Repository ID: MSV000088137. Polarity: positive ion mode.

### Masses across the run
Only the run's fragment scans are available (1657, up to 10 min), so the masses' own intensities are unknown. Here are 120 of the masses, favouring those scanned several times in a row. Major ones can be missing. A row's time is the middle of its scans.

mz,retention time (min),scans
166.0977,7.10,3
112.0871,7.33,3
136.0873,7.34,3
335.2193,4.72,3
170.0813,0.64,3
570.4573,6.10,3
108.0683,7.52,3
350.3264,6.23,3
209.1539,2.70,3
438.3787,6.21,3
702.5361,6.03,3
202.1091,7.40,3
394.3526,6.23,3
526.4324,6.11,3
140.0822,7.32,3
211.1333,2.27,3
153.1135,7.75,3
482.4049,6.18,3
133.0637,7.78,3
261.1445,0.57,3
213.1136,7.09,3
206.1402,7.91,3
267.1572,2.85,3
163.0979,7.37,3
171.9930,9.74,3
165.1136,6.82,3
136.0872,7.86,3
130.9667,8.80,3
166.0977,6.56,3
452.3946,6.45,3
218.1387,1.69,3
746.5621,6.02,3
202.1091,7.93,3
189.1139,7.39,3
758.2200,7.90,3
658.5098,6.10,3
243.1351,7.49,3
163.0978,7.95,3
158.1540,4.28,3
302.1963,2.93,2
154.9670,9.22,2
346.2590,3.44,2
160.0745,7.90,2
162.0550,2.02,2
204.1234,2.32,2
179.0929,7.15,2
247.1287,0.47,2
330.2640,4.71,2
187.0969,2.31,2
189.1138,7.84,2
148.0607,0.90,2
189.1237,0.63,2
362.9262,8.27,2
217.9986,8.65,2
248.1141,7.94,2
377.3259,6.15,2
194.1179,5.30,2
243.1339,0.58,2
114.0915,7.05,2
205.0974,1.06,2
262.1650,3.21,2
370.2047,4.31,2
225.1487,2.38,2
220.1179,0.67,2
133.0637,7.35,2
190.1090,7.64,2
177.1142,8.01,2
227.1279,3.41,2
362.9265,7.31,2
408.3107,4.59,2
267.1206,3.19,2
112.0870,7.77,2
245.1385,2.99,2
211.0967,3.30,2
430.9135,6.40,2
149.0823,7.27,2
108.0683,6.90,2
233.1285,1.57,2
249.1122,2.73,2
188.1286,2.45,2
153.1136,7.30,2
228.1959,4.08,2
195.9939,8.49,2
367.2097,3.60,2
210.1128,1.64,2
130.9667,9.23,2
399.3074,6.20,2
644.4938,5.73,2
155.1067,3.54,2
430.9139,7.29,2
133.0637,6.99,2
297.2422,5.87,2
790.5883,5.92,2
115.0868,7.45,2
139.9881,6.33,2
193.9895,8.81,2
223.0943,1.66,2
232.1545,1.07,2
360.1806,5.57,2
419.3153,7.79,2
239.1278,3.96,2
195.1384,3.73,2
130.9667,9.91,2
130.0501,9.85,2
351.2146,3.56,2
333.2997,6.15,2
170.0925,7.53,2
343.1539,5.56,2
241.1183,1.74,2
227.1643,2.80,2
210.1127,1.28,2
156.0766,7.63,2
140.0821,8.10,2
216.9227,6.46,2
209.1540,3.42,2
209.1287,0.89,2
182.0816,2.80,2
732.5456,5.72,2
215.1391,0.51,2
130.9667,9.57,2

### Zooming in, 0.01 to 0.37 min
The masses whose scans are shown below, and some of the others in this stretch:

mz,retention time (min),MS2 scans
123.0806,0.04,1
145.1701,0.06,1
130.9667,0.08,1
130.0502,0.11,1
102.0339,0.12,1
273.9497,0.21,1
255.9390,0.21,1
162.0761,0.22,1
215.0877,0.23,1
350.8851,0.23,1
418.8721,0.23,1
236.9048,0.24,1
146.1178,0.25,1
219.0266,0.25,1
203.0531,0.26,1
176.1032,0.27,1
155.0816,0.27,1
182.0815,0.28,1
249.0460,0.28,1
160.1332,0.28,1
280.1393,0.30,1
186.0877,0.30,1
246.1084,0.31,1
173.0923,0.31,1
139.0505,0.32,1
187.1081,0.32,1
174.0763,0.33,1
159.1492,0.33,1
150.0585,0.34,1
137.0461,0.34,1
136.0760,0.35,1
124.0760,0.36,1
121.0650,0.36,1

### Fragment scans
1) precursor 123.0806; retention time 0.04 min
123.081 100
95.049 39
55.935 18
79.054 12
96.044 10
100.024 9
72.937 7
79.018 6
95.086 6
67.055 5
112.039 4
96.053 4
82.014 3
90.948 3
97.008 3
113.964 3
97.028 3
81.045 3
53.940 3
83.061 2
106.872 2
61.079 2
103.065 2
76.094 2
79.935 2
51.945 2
Ion C8H11O+, likely [M+H]+ of C8H10O; structure open. (p = 0.92).
Fragment ions:
67.055: C5H7+ loss of C3H4O
79.018: C5H3O+ loss of C3H8
79.054: C6H7+ loss of C2H4O
95.049: C6H7O+ loss of C2H4
95.086: C7H11+ loss of CO
123.081: C8H11O+ precursor
Chance of each structure for C8H10O [M+H]+:
4-Ethylphenol, CCc1ccc(O)cc1 12%
2-Ethylphenol, CCc1ccccc1O 7%
3-Ethylphenol, CCc1cccc(O)c1 6%
2-Phenylethanol, OCCc1ccccc1 3%
1-Phenylethanol, CC(O)c1ccccc1 3%
other 69%

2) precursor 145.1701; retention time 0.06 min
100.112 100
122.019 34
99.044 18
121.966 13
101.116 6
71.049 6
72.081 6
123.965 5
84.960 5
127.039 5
Ion C8H21N2+, likely [M+H]+ of C8H20N2; structure open. (p = 0.96).
Fragment ions:
72.081: C4H10N+ loss of C4H11N
100.112: C6H14N+ loss of C2H7N

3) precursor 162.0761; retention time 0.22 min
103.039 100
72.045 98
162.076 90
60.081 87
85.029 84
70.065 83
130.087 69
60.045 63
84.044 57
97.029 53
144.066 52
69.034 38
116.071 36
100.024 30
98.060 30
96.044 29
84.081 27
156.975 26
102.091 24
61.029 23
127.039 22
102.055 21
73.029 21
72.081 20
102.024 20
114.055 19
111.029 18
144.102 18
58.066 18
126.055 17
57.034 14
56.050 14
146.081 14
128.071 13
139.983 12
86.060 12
Ion formula C6H12NO4+; adduct and structure open. (p = 1.00).
Fragment ions:
56.050: C3H6N+ loss of C3H6O4
57.034: C3H5O+ loss of C3H7NO3
58.066: C3H8N+ loss of C3H4O4
60.045: C2H6NO+ loss of C4H6O3
60.081: C3H10N+ loss of C3H2O4
61.029: C2H5O2+ loss of C4H7NO2
69.034: C4H5O+ loss of C2H7NO3
70.065: C4H8N+ loss of C2H4O4
72.045: C3H6NO+ loss of C3H6O3
72.081: C4H10N+ loss of C2H2O4
73.029: C3H5O2+ loss of C3H7NO2
84.044: C4H6NO+ loss of C2H6O3
84.081: C5H10N+ loss of CH2O4
85.029: C4H5O2+ loss of C2H7NO2
86.060: C4H8NO+ loss of C2H4O3
96.044: C5H6NO+
97.029: C5H5O2+
98.060: C5H8NO+ loss of CH2O2 + H2O
102.055: C4H8NO2+ loss of C2H4O2
103.039: C4H7O3+ loss of C2H5NO
114.055: C5H8NO2+ loss of CH4O2
116.071: C5H10NO2+ loss of CH2O2
126.055: C6H8NO2+ loss of 2 H2O
127.039: C6H7O3+ loss of H2O + NH3
144.066: C6H10NO3+ loss of H2O
162.076: C6H12NO4+ precursor
Chance of each structure for C6H13NO5 [M+H-H2O]+:
2-amino-6-(hydroxymethyl)oxane-3,4,5-triol, NC1OC(CO)C(O)C(O)C1O 8%
3-amino-3-deoxy-glucopyranose, NC1C(O)C(O)OC(CO)C1O 5%
other 87%

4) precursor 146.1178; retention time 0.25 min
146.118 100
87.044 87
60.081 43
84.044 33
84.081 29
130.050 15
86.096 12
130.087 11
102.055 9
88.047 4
Ion formula C7H16NO2+; adduct and structure open. (p = 1.00).
Fragment ions:
60.081: C3H10N+ loss of C4H6O2
84.044: C4H6NO+
84.081: C5H10N+ loss of C2H6O2
86.096: C5H12N+ loss of C2H4O2
87.044: C4H7O2+ loss of C3H9N
102.055: C4H8NO2+ loss of C3H8
130.087: C6H12NO2+ loss of CH4
146.118: C7H16NO2+ precursor

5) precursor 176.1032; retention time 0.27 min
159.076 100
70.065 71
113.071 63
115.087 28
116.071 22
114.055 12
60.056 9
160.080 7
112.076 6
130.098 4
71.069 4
Putatively Citrulline (C6H13N3O3, [M+H]+): C(N)(=O)NCCCC(N)C(=O)O.
Fragment ions:
70.065: C4H8N+ loss of C2H6N2O3
113.071: C5H9N2O+ loss of CH5NO2
114.055: C5H8NO2+ loss of CH6N2O
115.087: C5H11N2O+ loss of CH3NO2
116.071: C5H10NO2+ from *CCCC(N)C(=O)O
130.098: C5H12N3O+ loss of CH2O2
159.076: C6H11N2O3+ loss of NH3

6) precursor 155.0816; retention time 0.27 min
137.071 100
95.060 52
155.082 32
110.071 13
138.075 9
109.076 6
Ion formula C7H11N2O2+; adduct and structure open. (p = 1.00).
Fragment ions:
95.060: C5H7N2+ loss of C2H4O2
109.076: C6H9N2+ loss of CH2O2
137.071: C7H9N2O+ loss of H2O
155.082: C7H11N2O2+ precursor

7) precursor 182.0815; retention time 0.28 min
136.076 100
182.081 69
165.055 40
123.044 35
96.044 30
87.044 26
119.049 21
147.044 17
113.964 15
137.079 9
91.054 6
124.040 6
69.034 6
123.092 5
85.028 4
Formula C9H11NO3, ion [M+H]+. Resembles Tyrosine (NC(Cc1ccc(O)cc1)C(=O)O) but not peak for peak; possibly an isomer.
Fragment ions:
91.054: C7H7+ loss of C2H5NO3
119.049: C8H7O+ loss of CH5NO2
123.044: C7H7O2+ loss of C2H5NO
136.076: C8H10NO+ loss of CH2O2
147.044: C9H7O2+ loss of H2O + NH3
165.055: C9H9O3+ loss of NH3
182.081: C9H12NO3+ precursor

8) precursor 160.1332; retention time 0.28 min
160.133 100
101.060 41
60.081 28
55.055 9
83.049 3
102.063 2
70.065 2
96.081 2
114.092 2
Ion formula C8H18NO2+; adduct and structure open. (p = 1.00).
Fragment ions:
55.055: C4H7+ loss of C4H11NO2
60.081: C3H10N+ loss of C5H8O2
70.065: C4H8N+ loss of C4H10O2
83.049: C5H7O+
96.081: C6H10N+
101.060: C5H9O2+ loss of C3H9N
114.092: C6H12NO+ loss of C2H6O
160.133: C8H18NO2+ precursor

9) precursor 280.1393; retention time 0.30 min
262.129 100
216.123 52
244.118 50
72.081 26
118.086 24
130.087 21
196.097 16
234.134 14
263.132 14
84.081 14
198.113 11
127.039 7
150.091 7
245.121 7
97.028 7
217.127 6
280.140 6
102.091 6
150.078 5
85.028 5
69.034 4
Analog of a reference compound (CC(C)(C)C(N)C(=O)OCC(=O)C(O)C(O)C(O)CO); mass difference -14.0157, -CH2. So [M+H]+ of C11H21NO7. The link is tentative.
Fragment ions:
72.081: C4H10N+
84.081: C5H10N+ loss of C6H12O7
85.028: C4H5O2+ loss of C7H17NO5
97.028: C5H5O2+
102.091: C5H12NO+ loss of C6H10O6
118.086: C5H12NO2+ loss of C6H10O5
130.087: C6H12NO2+ loss of C5H10O5
150.091: C9H12NO+
196.097: C10H14NO3+
198.113: C10H16NO3+
216.123: C10H18NO4+ loss of CH2O2 + H2O
234.134: C10H20NO5+ loss of CH2O2
244.118: C11H18NO5+ loss of 2 H2O
262.129: C11H20NO6+ loss of H2O
280.140: C11H22NO7+ precursor

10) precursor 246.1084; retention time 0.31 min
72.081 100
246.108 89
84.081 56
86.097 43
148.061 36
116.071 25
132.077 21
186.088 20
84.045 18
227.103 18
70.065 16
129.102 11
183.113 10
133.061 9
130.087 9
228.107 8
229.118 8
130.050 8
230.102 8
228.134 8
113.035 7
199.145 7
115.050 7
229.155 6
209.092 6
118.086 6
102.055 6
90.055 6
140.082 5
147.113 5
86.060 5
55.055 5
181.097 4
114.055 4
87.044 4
Ion formula C9H16N3O5+; adduct and structure open. (p = 0.96).
Fragment ions:
55.055: C4H7+ loss of C5H9N3O5
70.065: C4H8N+ loss of C5H8N2O5
72.081: C4H10N+ loss of C5H6N2O5
84.045: C4H6NO+ loss of C5H10N2O4
84.081: C5H10N+ loss of C4H6N2O5
86.060: C4H8NO+ loss of C5H8N2O4
86.097: C5H12N+ loss of C4H4N2O5
87.044: C4H7O2+ loss of C5H9N3O3
90.055: C3H8NO2+ loss of C6H8N2O3
102.055: C4H8NO2+ loss of C5H8N2O3
113.035: C4H5N2O2+ loss of C5H11NO3
114.055: C5H8NO2+ loss of C4H8N2O3
115.050: C4H7N2O2+ loss of C5H9NO3
116.071: C5H10NO2+ loss of C4H6N2O3
118.086: C5H12NO2+ loss of C4H4N2O3
129.102: C6H13N2O+ loss of C3H3NO4
130.050: C5H8NO3+ loss of C4H8N2O2
130.087: C6H12NO2+ loss of C3H4N2O3
132.077: C4H10N3O2+ loss of C5H6O3
133.061: C4H9N2O3+ loss of C5H7NO2
140.082: C6H10N3O+ loss of C3H6O4
147.113: C6H15N2O2+ loss of C3HNO3
148.061: C5H10NO4+ loss of C4H6N2O
186.088: C7H12N3O3+ loss of C2H4O2
246.108: C9H16N3O5+ precursor

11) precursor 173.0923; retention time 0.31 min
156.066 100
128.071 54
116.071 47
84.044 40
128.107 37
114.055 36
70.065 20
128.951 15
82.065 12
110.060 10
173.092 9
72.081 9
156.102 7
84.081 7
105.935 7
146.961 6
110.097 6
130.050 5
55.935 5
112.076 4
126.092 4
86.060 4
Ion C7H13N2O3+, likely [M+H]+ of C7H12N2O3; structure open. (p = 0.76).
Fragment ions:
70.065: C4H8N+ loss of C3H5NO3
72.081: C4H10N+ loss of C3H3NO3
82.065: C5H8N+ loss of C2H5NO3
84.044: C4H6NO+ loss of C3H7NO2
84.081: C5H10N+ loss of C2H3NO3
86.060: C4H8NO+ loss of C3H5NO2
110.060: C6H8NO+ loss of CH5NO2
112.076: C6H10NO+ loss of CH3NO2
114.055: C5H8NO2+ loss of C2H5NO
116.071: C5H10NO2+ loss of C2H3NO
128.071: C6H10NO2+ loss of CH3NO
130.050: C5H8NO3+ loss of C2H5N
156.066: C7H10NO3+ loss of NH3
173.092: C7H13N2O3+ precursor
Chance of each structure for C7H12N2O3 [M+H]+:
Glycyl-L-proline, NCC(=O)N1CCCC1C(=O)O 11%
other 89%

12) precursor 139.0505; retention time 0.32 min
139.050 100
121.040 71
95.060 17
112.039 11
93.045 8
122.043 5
Level 2: Urocanic acid | C6H6N2O2 | [M+H]+ | O=C(O)C=Cc1c[nH]cn1.
Fragment ions:
93.045: C5H5N2+ loss of CH2O2
95.060: C5H7N2+ loss of CO2
121.040: C6H5N2O+ loss of H2O
139.050: C6H7N2O2+ precursor

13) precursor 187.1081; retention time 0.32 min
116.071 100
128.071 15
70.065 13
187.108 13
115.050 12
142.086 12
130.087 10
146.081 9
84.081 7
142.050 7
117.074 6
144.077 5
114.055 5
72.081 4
Ion C8H15N2O3+, likely [M+H]+ of C8H14N2O3; structure open. (p = 0.96). Likely class: Carboxylic acids and derivatives.
Fragment ions:
70.065: C4H8N+ loss of C4H7NO3
72.081: C4H10N+ loss of C4H5NO3
84.081: C5H10N+ loss of C3H5NO3
114.055: C5H8NO2+ loss of C3H7NO
115.050: C4H7N2O2+ loss of C4H8O
116.071: C5H10NO2+ loss of C3H5NO
128.071: C6H10NO2+ loss of C2H5NO
130.087: C6H12NO2+ loss of C2H3NO
142.050: C6H8NO3+ loss of C2H7N
142.086: C7H12NO2+ loss of CH3NO
146.081: C6H12NO3+ loss of C2H3N
187.108: C8H15N2O3+ precursor
Chance of each structure for C8H14N2O3 [M+H]+:
Alanyl-proline, CC(N)C(=O)N1CCCC1C(=O)O 47%
1-[2-(methylamino)acetyl]pyrrolidine-2-carboxylic acid, CNCC(=O)N1CCCC1C(=O)O 4%
other 49%

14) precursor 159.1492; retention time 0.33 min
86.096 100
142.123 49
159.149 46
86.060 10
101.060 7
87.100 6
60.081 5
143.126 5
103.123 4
Level 2: C3:0 Cadaverine | C8H18N2O | [M+H]+ | CCC(=O)NCCCCCN.
Fragment ions:
60.081: C3H10N+ loss of C5H9NO
86.060: C4H8NO+ from *CNC(=O)CC
86.096: C5H12N+ from *CCCCCN
103.123: C5H15N2+ from *NCCCCCN
142.123: C8H16NO+ loss of NH3
159.149: C8H19N2O+ precursor

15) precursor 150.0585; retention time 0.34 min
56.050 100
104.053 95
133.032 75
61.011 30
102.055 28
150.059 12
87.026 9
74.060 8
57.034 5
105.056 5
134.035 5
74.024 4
Level 2: Methionine | C5H11NO2S | [M+H]+ | CSCCC(N)C(=O)O Isomers are not excluded.
Fragment ions:
56.050: C3H6N+ loss of C2H6O2S
61.011: C2H5S+ loss of C3H7NO2
74.024: C2H4NO2+ loss of C3H8S
74.060: C3H8NO+ loss of C2H4OS
87.026: C4H7S+ loss of CH5NO2
102.055: C4H8NO2+ loss of CH4S
104.053: C4H10NS+ loss of CH2O2
133.032: C5H9O2S+ loss of NH3
150.059: C5H12NO2S+ precursor

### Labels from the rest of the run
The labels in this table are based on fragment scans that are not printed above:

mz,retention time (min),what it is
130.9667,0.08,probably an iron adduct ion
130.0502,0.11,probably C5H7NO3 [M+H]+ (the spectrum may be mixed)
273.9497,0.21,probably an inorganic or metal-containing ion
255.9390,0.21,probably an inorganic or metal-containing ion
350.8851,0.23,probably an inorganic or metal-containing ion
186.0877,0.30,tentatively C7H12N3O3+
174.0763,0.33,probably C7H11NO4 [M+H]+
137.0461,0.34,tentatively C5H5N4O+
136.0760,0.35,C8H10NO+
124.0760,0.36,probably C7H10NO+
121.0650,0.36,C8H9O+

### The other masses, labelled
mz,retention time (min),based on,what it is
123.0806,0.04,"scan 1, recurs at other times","probably C8H10O [M+H]+ (perhaps background, or a peak's tail)"
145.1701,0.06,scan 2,probably C8H20N2 [M+H]+
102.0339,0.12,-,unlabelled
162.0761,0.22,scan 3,C6H12NO4+
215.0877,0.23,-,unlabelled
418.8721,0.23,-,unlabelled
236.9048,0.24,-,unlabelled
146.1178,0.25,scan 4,C7H16NO2+
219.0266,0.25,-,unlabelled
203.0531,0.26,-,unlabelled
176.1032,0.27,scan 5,"putatively Citrulline, C6H13N3O3 [M+H]+"
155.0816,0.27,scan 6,C7H11N2O2+
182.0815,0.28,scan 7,"tentatively Tyrosine or an isomer, C9H11NO3 [M+H]+"
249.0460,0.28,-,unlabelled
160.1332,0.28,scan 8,C8H18NO2+
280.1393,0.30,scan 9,probably C11H21NO7 [M+H]+
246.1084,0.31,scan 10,C9H16N3O5+
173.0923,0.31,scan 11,probably C7H12N2O3 [M+H]+
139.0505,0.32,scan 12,"putatively Urocanic acid, C6H6N2O2 [M+H]+"
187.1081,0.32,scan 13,probably C8H14N2O3 [M+H]+
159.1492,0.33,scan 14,"putatively C3:0 Cadaverine, C8H18N2O [M+H]+"
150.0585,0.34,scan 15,"putatively Methionine, C5H11NO2S [M+H]+"